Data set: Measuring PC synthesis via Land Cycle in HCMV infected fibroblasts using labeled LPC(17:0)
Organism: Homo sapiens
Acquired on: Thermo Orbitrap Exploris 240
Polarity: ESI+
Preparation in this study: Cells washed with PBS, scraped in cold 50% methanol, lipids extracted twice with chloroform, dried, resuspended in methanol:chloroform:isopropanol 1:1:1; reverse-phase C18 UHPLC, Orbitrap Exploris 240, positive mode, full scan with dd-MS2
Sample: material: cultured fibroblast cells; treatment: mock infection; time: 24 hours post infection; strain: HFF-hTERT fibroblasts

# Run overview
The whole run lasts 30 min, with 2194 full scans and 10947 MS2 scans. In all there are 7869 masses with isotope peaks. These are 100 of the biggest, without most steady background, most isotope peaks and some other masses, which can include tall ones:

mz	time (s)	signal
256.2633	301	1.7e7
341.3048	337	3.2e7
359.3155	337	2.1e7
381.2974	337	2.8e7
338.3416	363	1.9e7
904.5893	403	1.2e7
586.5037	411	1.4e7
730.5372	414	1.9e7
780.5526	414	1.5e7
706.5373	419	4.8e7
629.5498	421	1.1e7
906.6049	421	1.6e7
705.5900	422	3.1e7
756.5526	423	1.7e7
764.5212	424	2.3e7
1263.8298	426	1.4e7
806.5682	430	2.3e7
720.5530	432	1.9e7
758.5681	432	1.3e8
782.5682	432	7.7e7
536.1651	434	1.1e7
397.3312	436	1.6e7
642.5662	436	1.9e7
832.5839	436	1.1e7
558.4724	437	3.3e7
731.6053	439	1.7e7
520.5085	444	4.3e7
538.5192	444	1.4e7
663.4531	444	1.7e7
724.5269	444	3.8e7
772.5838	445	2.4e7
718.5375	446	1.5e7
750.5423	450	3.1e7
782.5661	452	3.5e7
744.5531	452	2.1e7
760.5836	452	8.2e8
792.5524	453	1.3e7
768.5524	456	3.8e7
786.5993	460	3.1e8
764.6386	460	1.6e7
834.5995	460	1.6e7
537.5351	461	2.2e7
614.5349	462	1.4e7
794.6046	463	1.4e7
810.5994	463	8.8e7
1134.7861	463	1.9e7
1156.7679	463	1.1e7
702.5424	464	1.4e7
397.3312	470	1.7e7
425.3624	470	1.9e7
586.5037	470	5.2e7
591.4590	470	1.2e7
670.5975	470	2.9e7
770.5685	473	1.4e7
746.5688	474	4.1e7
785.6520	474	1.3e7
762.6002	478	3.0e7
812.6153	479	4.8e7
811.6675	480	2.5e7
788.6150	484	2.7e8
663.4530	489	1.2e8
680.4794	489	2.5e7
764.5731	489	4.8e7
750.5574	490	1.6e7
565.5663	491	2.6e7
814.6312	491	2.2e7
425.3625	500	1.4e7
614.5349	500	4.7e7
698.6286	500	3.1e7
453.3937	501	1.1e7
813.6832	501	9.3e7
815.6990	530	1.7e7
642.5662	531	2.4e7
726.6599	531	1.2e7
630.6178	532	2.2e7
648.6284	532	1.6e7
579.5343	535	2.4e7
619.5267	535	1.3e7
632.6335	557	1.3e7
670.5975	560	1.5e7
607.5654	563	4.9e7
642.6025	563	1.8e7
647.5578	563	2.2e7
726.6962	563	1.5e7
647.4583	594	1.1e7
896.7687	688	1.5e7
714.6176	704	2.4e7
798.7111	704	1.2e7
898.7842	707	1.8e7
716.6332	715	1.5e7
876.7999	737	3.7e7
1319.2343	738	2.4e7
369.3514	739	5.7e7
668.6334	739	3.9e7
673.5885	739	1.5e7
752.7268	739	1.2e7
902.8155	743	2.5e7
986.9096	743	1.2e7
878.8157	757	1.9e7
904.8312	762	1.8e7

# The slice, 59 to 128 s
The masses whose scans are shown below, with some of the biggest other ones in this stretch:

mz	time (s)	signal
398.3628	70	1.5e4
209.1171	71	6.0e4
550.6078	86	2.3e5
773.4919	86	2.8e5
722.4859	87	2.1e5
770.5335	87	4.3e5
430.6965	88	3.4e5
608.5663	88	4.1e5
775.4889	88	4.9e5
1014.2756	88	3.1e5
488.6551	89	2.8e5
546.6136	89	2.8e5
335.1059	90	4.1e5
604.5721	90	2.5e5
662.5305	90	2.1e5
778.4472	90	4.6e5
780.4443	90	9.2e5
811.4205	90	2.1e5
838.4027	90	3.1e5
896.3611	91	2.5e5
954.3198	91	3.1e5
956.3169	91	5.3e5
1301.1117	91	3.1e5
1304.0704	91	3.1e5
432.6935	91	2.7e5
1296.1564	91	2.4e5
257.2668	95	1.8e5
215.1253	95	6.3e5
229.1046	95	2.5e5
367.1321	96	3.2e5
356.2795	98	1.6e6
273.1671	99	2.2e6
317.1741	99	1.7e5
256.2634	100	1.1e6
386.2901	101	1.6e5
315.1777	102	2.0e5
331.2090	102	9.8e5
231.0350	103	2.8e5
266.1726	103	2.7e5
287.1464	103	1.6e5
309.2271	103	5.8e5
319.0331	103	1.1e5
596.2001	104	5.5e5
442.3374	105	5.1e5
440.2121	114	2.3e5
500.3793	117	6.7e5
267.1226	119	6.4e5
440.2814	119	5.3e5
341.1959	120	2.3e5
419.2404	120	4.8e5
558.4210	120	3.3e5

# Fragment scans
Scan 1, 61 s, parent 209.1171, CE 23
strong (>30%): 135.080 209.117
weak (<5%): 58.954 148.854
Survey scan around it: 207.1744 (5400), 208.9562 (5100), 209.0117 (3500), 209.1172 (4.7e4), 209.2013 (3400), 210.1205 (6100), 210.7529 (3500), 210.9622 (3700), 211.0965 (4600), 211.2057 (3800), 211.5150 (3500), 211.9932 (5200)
Composition C12H17O3+; not identified further. (p = 0.98).
Annotated peaks: 135.080 C9H11O+ (loss of C3H6O2); 209.117 C12H17O3+ (precursor)

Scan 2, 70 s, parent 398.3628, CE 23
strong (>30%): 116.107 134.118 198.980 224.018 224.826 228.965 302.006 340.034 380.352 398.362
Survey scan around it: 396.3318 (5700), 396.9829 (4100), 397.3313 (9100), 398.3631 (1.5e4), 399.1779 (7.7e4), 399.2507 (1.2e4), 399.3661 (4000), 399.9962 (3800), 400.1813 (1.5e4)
Best ion formula, uncertain: C24H48NO3+. Much of the strong signal is not assigned to this ion.

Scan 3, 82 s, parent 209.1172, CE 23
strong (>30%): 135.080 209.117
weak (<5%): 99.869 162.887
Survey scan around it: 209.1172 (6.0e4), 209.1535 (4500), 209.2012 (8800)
Composition C12H17O3+; not identified further. (p = 0.98).
Annotated peaks: 135.080 C9H11O+ (loss of C3H6O2); 209.117 C12H17O3+ (precursor)

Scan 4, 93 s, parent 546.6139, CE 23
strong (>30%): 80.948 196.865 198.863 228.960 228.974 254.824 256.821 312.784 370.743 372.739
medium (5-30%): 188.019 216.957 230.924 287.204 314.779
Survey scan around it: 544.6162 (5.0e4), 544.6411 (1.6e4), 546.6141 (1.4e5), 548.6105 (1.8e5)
Reads as inorganic or metal-containing ion. (p = 0.80)

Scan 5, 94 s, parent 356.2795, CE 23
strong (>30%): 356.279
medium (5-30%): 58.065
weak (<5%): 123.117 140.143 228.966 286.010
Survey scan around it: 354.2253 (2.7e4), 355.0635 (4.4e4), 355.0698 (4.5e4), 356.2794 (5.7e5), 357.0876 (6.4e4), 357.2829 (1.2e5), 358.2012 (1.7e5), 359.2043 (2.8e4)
Likely formula C20H37NO4 ([M+H]+, ion C20H38NO4+). (p = 0.95).
Annotated peaks: 58.065 C3H8N+; 123.117 C9H15+; 140.143 C9H18N+; 356.279 C20H38NO4+ (precursor)

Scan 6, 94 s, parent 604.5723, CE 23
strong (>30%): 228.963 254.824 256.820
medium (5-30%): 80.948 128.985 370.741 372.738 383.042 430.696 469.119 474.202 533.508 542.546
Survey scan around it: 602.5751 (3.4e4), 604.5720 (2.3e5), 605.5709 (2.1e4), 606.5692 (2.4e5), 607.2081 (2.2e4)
Reads as inorganic or metal-containing ion. (p = 0.80)

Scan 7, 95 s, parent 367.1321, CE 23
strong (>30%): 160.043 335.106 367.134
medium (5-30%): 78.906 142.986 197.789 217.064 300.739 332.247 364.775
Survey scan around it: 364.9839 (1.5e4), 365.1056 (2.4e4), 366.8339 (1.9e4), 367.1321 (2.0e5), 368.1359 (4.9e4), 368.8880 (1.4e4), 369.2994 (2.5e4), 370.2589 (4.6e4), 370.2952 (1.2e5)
[M+H]+ of C17H22N2O5S; best candidate, uncertain: COC(=O)C(NC(=O)Cc1ccccc1)C1NC(C(=O)O)C(C)(C)S1. This scan alone may not settle the call. (p = 0.70).
Annotated peaks: 142.986 C4HNO5+•; 160.043 C6H10NO2S+; 335.106 C16H19N2O4S+ (loss of CH4O); 367.134 C17H23N2O5S+ (precursor)
Candidates for C17H22N2O5S [M+H]+, with the chance of each: COC(=O)C(NC(=O)Cc1ccccc1)C1NC(C(=O)O)C(C)(C)S1 70%; other 30%

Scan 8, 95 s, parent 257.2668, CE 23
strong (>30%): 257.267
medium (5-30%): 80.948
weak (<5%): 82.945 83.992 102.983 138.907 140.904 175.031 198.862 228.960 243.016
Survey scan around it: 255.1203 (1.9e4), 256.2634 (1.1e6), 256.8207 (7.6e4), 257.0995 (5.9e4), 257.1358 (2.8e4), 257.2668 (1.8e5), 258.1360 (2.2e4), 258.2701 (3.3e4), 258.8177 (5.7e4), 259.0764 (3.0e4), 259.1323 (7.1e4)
Reads as inorganic or metal-containing ion. (p = 0.80)

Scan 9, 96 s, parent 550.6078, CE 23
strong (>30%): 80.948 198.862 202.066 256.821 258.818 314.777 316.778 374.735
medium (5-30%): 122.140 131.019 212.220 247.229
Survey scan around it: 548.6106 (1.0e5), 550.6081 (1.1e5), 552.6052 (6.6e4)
Reads as inorganic or metal-containing ion. (p = 0.80)

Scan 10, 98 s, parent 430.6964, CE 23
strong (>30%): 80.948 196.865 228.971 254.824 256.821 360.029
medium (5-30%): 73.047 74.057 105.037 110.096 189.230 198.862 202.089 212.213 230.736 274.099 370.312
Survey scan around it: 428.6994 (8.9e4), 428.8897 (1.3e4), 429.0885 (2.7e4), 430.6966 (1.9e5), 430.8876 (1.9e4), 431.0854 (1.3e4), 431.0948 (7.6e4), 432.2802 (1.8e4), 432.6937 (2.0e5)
Reads as inorganic or metal-containing ion. (p = 0.80)

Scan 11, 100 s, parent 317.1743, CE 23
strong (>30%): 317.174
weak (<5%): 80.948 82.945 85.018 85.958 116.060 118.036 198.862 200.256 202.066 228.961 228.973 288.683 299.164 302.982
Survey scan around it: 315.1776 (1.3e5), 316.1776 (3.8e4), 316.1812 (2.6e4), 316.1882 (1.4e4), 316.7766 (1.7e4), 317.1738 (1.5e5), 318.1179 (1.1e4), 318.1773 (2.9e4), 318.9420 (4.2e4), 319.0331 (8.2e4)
Composition C19H25O4+; not identified further. This scan alone may not settle the call.

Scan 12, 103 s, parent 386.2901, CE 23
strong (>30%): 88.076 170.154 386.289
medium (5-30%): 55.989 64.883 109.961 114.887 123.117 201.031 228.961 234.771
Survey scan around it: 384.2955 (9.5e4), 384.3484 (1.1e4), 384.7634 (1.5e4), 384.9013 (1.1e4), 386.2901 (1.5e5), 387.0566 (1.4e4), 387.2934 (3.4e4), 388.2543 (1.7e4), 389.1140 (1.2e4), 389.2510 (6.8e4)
Best ion formula, uncertain: C21H40NO5+. (p = 0.74).
Annotated peaks: 88.076 C4H10NO+; 123.117 C9H15+; 170.154 C10H20NO+; 386.289 C21H40NO5+ (precursor)
Candidates for C21H39NO5 [M+H]+, with the chance of each: COC(=O)CCCCCCCCC(=O)OC1CC(C)(C)N(OC)C(C)(C)C1 20%; CCC1OC(=O)C(C)CC(C)CC2(C)CC(CN(C)C(C)C(O)C1(C)O)O2 5%; other 75%

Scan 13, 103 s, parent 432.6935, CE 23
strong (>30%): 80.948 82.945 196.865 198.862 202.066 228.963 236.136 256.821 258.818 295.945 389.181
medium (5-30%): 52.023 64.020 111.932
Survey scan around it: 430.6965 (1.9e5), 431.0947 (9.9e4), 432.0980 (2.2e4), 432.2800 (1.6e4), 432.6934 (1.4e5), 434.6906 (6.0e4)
Reads as inorganic or metal-containing ion. (p = 0.80)

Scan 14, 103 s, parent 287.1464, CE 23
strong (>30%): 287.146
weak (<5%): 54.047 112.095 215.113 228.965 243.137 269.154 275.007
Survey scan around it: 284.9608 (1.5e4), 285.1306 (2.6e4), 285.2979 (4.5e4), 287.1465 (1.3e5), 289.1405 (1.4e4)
Best ion formula, uncertain: C12H24NaO6+. This scan alone may not settle the call.

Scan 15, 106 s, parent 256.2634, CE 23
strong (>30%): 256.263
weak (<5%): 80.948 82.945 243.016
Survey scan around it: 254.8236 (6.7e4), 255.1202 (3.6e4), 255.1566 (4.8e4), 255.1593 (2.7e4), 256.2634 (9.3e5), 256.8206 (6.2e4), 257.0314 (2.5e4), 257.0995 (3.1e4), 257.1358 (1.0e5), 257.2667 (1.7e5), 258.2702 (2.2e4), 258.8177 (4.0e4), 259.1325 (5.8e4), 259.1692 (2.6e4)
Best ion formula, uncertain: C16H34NO+. This scan alone may not settle the call.

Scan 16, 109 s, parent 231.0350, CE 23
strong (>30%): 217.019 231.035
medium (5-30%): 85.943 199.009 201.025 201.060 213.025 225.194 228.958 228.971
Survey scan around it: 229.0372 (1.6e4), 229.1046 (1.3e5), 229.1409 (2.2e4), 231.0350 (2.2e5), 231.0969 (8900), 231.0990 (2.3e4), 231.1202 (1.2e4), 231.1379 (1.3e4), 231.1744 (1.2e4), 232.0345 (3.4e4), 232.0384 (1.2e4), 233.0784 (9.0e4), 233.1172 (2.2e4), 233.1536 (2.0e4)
Reads as metal adduct ion. (p = 0.51)

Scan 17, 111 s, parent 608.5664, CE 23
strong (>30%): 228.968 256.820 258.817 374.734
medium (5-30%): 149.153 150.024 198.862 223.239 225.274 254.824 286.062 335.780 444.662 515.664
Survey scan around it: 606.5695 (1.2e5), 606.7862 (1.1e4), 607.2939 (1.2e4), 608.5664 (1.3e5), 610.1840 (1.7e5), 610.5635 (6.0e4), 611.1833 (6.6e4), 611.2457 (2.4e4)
Reads as inorganic or metal-containing ion. (p = 0.65)

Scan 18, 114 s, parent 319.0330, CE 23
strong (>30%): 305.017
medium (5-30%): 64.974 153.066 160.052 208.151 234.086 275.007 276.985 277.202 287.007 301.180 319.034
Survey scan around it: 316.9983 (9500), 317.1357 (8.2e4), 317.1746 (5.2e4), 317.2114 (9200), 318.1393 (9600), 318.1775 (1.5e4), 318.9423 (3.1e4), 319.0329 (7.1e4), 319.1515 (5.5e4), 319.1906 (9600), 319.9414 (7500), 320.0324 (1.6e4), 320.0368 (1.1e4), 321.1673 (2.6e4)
Ranked ion formulas (unconfirmed): C8H15O11S+ 0.10. The spectrum may be mixed.

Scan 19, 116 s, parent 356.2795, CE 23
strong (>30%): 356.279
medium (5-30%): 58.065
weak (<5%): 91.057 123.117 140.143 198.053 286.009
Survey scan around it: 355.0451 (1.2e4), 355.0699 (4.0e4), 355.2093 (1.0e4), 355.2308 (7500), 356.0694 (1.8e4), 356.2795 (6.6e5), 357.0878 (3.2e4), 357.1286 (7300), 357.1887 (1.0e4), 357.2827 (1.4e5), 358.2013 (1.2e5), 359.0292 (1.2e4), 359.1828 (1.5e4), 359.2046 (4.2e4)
Likely formula C20H37NO4 ([M+H]+, ion C20H38NO4+). (p = 0.92).
Annotated peaks: 58.065 C3H8N+; 123.117 C9H15+; 140.143 C9H18N+; 356.279 C20H38NO4+ (precursor)

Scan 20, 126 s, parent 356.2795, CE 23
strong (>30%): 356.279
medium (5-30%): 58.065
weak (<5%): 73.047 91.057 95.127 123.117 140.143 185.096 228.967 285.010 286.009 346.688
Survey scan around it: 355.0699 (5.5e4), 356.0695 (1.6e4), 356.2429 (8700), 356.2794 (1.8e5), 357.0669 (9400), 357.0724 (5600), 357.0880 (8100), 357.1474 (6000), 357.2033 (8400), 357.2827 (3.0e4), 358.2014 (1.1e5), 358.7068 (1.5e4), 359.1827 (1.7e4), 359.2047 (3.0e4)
Likely formula C20H37NO4 ([M+H]+, ion C20H38NO4+). (p = 0.89).
Annotated peaks: 58.065 C3H8N+; 123.117 C9H15+; 140.143 C9H18N+; 185.096 C13H13O+; 356.279 C20H38NO4+ (precursor)

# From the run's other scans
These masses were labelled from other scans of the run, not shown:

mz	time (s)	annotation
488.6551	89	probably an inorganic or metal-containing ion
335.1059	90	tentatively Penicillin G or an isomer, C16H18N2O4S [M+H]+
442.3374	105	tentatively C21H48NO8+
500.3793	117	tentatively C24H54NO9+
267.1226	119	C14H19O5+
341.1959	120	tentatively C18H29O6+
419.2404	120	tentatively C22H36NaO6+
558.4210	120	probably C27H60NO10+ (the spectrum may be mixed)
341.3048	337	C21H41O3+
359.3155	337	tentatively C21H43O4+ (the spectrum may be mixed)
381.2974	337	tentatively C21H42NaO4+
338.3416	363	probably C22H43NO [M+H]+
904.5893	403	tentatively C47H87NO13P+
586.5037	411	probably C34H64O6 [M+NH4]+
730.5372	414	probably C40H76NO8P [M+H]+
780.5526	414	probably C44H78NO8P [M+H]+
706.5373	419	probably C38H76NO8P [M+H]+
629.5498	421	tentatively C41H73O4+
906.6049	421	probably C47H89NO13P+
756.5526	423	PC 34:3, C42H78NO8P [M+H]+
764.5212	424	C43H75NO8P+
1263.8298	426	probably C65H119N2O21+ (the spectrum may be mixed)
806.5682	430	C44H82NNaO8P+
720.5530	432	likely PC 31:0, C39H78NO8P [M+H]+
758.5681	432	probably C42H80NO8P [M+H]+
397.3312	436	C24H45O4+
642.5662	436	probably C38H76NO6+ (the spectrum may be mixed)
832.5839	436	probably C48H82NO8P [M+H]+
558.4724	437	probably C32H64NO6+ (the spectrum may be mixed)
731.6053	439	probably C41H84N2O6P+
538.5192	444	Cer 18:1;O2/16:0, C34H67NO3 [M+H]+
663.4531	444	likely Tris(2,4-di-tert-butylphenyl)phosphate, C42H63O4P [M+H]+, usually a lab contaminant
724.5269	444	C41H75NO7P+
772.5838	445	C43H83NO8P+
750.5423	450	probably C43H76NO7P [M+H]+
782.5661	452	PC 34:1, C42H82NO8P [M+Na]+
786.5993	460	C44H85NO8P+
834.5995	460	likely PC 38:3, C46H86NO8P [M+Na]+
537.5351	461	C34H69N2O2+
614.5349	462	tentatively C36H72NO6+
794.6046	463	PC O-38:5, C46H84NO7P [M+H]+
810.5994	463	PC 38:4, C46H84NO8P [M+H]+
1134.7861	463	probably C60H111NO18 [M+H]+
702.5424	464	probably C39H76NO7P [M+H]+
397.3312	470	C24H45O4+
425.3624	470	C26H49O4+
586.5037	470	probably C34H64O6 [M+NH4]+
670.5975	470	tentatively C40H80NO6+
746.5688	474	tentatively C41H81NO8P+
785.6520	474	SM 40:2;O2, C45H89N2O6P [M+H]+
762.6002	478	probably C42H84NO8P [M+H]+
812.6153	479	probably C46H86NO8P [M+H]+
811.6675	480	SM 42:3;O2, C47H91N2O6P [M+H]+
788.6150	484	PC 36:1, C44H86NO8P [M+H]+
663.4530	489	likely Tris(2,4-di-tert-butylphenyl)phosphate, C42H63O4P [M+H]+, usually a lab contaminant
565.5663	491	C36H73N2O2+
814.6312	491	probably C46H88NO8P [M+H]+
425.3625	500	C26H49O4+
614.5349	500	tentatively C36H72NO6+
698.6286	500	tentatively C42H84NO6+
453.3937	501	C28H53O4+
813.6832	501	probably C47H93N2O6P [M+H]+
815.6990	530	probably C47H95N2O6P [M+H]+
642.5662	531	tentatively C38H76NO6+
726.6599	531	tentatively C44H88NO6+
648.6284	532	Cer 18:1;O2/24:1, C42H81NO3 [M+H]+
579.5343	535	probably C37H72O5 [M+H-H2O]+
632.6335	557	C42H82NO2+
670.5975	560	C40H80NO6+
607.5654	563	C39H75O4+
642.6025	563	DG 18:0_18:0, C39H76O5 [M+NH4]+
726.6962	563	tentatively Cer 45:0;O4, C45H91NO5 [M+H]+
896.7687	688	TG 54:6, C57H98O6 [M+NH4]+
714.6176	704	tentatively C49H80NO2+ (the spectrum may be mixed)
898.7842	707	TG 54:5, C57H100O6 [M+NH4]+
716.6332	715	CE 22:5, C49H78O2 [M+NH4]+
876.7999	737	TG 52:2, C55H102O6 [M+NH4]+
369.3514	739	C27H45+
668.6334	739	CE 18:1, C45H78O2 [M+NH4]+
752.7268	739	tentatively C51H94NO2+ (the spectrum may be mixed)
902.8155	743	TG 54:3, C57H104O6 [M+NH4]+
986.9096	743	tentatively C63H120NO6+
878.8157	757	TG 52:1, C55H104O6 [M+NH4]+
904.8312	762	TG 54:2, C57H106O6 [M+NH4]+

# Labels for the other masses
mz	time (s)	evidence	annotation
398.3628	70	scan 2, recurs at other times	tentatively C24H48NO3+ (the spectrum may be mixed) (perhaps background, or a peak's tail)
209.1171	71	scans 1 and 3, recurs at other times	C12H17O3+ (perhaps background, or a peak's tail)
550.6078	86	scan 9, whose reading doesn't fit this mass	unknown
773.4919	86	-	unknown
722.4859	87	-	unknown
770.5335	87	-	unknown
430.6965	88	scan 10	probably an inorganic or metal-containing ion
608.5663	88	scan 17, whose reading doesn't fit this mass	unknown
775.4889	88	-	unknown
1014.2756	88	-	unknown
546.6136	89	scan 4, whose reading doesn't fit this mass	unknown
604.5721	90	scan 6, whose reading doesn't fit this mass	unknown
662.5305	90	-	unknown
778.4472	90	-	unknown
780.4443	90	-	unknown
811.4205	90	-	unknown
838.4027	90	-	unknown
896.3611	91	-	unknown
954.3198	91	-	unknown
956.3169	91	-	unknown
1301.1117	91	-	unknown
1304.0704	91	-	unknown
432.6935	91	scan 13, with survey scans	probably an isotope peak of 430.6965
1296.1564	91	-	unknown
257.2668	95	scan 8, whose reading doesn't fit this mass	unknown
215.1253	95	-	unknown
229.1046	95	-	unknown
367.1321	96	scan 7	tentatively COC(=O)C(NC(=O)Cc1ccccc1)C1NC(C(=O)O)C(C)(C)S1, C17H22N2O5S [M+H]+
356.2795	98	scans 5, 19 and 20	probably C20H37NO4 [M+H]+
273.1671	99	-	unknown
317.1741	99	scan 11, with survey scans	probably an isotope peak of 315.1777, and not the ion that its scan alone suggests
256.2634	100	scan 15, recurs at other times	tentatively C16H34NO+ (perhaps background, or a peak's tail)
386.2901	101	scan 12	tentatively C21H40NO5+
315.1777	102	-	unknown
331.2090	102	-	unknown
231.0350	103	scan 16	probably a metal adduct ion
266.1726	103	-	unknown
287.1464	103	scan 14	tentatively C12H24NaO6+
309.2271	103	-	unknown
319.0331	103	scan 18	unknown
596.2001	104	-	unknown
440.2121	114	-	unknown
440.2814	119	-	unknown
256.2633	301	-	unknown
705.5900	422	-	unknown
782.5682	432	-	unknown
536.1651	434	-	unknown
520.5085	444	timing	probably [M+H-H2O]+ of the molecule that gives 538.5192 (Cer 18:1;O2/16:0)
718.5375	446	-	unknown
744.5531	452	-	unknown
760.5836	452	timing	probably [M+H]+ of the molecule that gives 782.5661 (PC 34:1)
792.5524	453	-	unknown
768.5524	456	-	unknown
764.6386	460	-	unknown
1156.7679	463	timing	probably [M+Na]+ of the molecule that gives 1134.7861 (C60H111NO18)
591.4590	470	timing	probably [M+Na]+ of the molecule that gives 586.5037 (C34H64O6)
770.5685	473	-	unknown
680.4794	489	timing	probably [M+NH4]+ of the molecule that gives 663.4530 (likely Tris(2,4-di-tert-butylphenyl)phosphate), usually a lab contaminant
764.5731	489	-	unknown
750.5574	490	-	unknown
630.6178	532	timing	probably [M+H-H2O]+ of the molecule that gives 648.6284 (Cer 18:1;O2/24:1)
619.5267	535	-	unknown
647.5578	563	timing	probably [M+Na]+ of the molecule that gives 642.6025 (DG 18:0_18:0)
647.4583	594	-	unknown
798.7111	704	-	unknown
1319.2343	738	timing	probably [2M+NH4]+ of the molecule that gives 668.6334 (CE 18:1)
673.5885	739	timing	probably [M+Na]+ of the molecule that gives 668.6334 (CE 18:1)

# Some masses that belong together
- At 444 s, 2 masses probably come from one molecule, Cer 18:1;O2/16:0 (C34H67NO3): 538.5192 [M+H]+ and 520.5085 [M+H-H2O]+.
- At 452 s, 2 masses probably come from one molecule, PC 34:1 (C42H82NO8P): 782.5661 [M+Na]+ and 760.5836 [M+H]+.
- At 463 s, 2 masses probably come from one molecule, C60H111NO18: 1134.7861 [M+H]+ and 1156.7679 [M+Na]+.
- At 470 s, 2 masses probably come from one molecule, C34H64O6: 586.5037 [M+NH4]+ and 591.4590 [M+Na]+.
- At 489 s, 2 masses probably come from one molecule, likely Tris(2,4-di-tert-butylphenyl)phosphate (C42H63O4P), usually a lab contaminant: 663.4530 [M+H]+ and 680.4794 [M+NH4]+.
- At 532 s, 2 masses probably come from one molecule, Cer 18:1;O2/24:1 (C42H81NO3): 648.6284 [M+H]+ and 630.6178 [M+H-H2O]+.
- At 563 s, 2 masses probably come from one molecule, DG 18:0_18:0 (C39H76O5): 642.6025 [M+NH4]+ and 647.5578 [M+Na]+.
- At 739 s, 3 masses probably come from one molecule, CE 18:1 (C45H78O2): 668.6334 [M+NH4]+, 673.5885 [M+Na]+ and 1319.2343 [2M+NH4]+.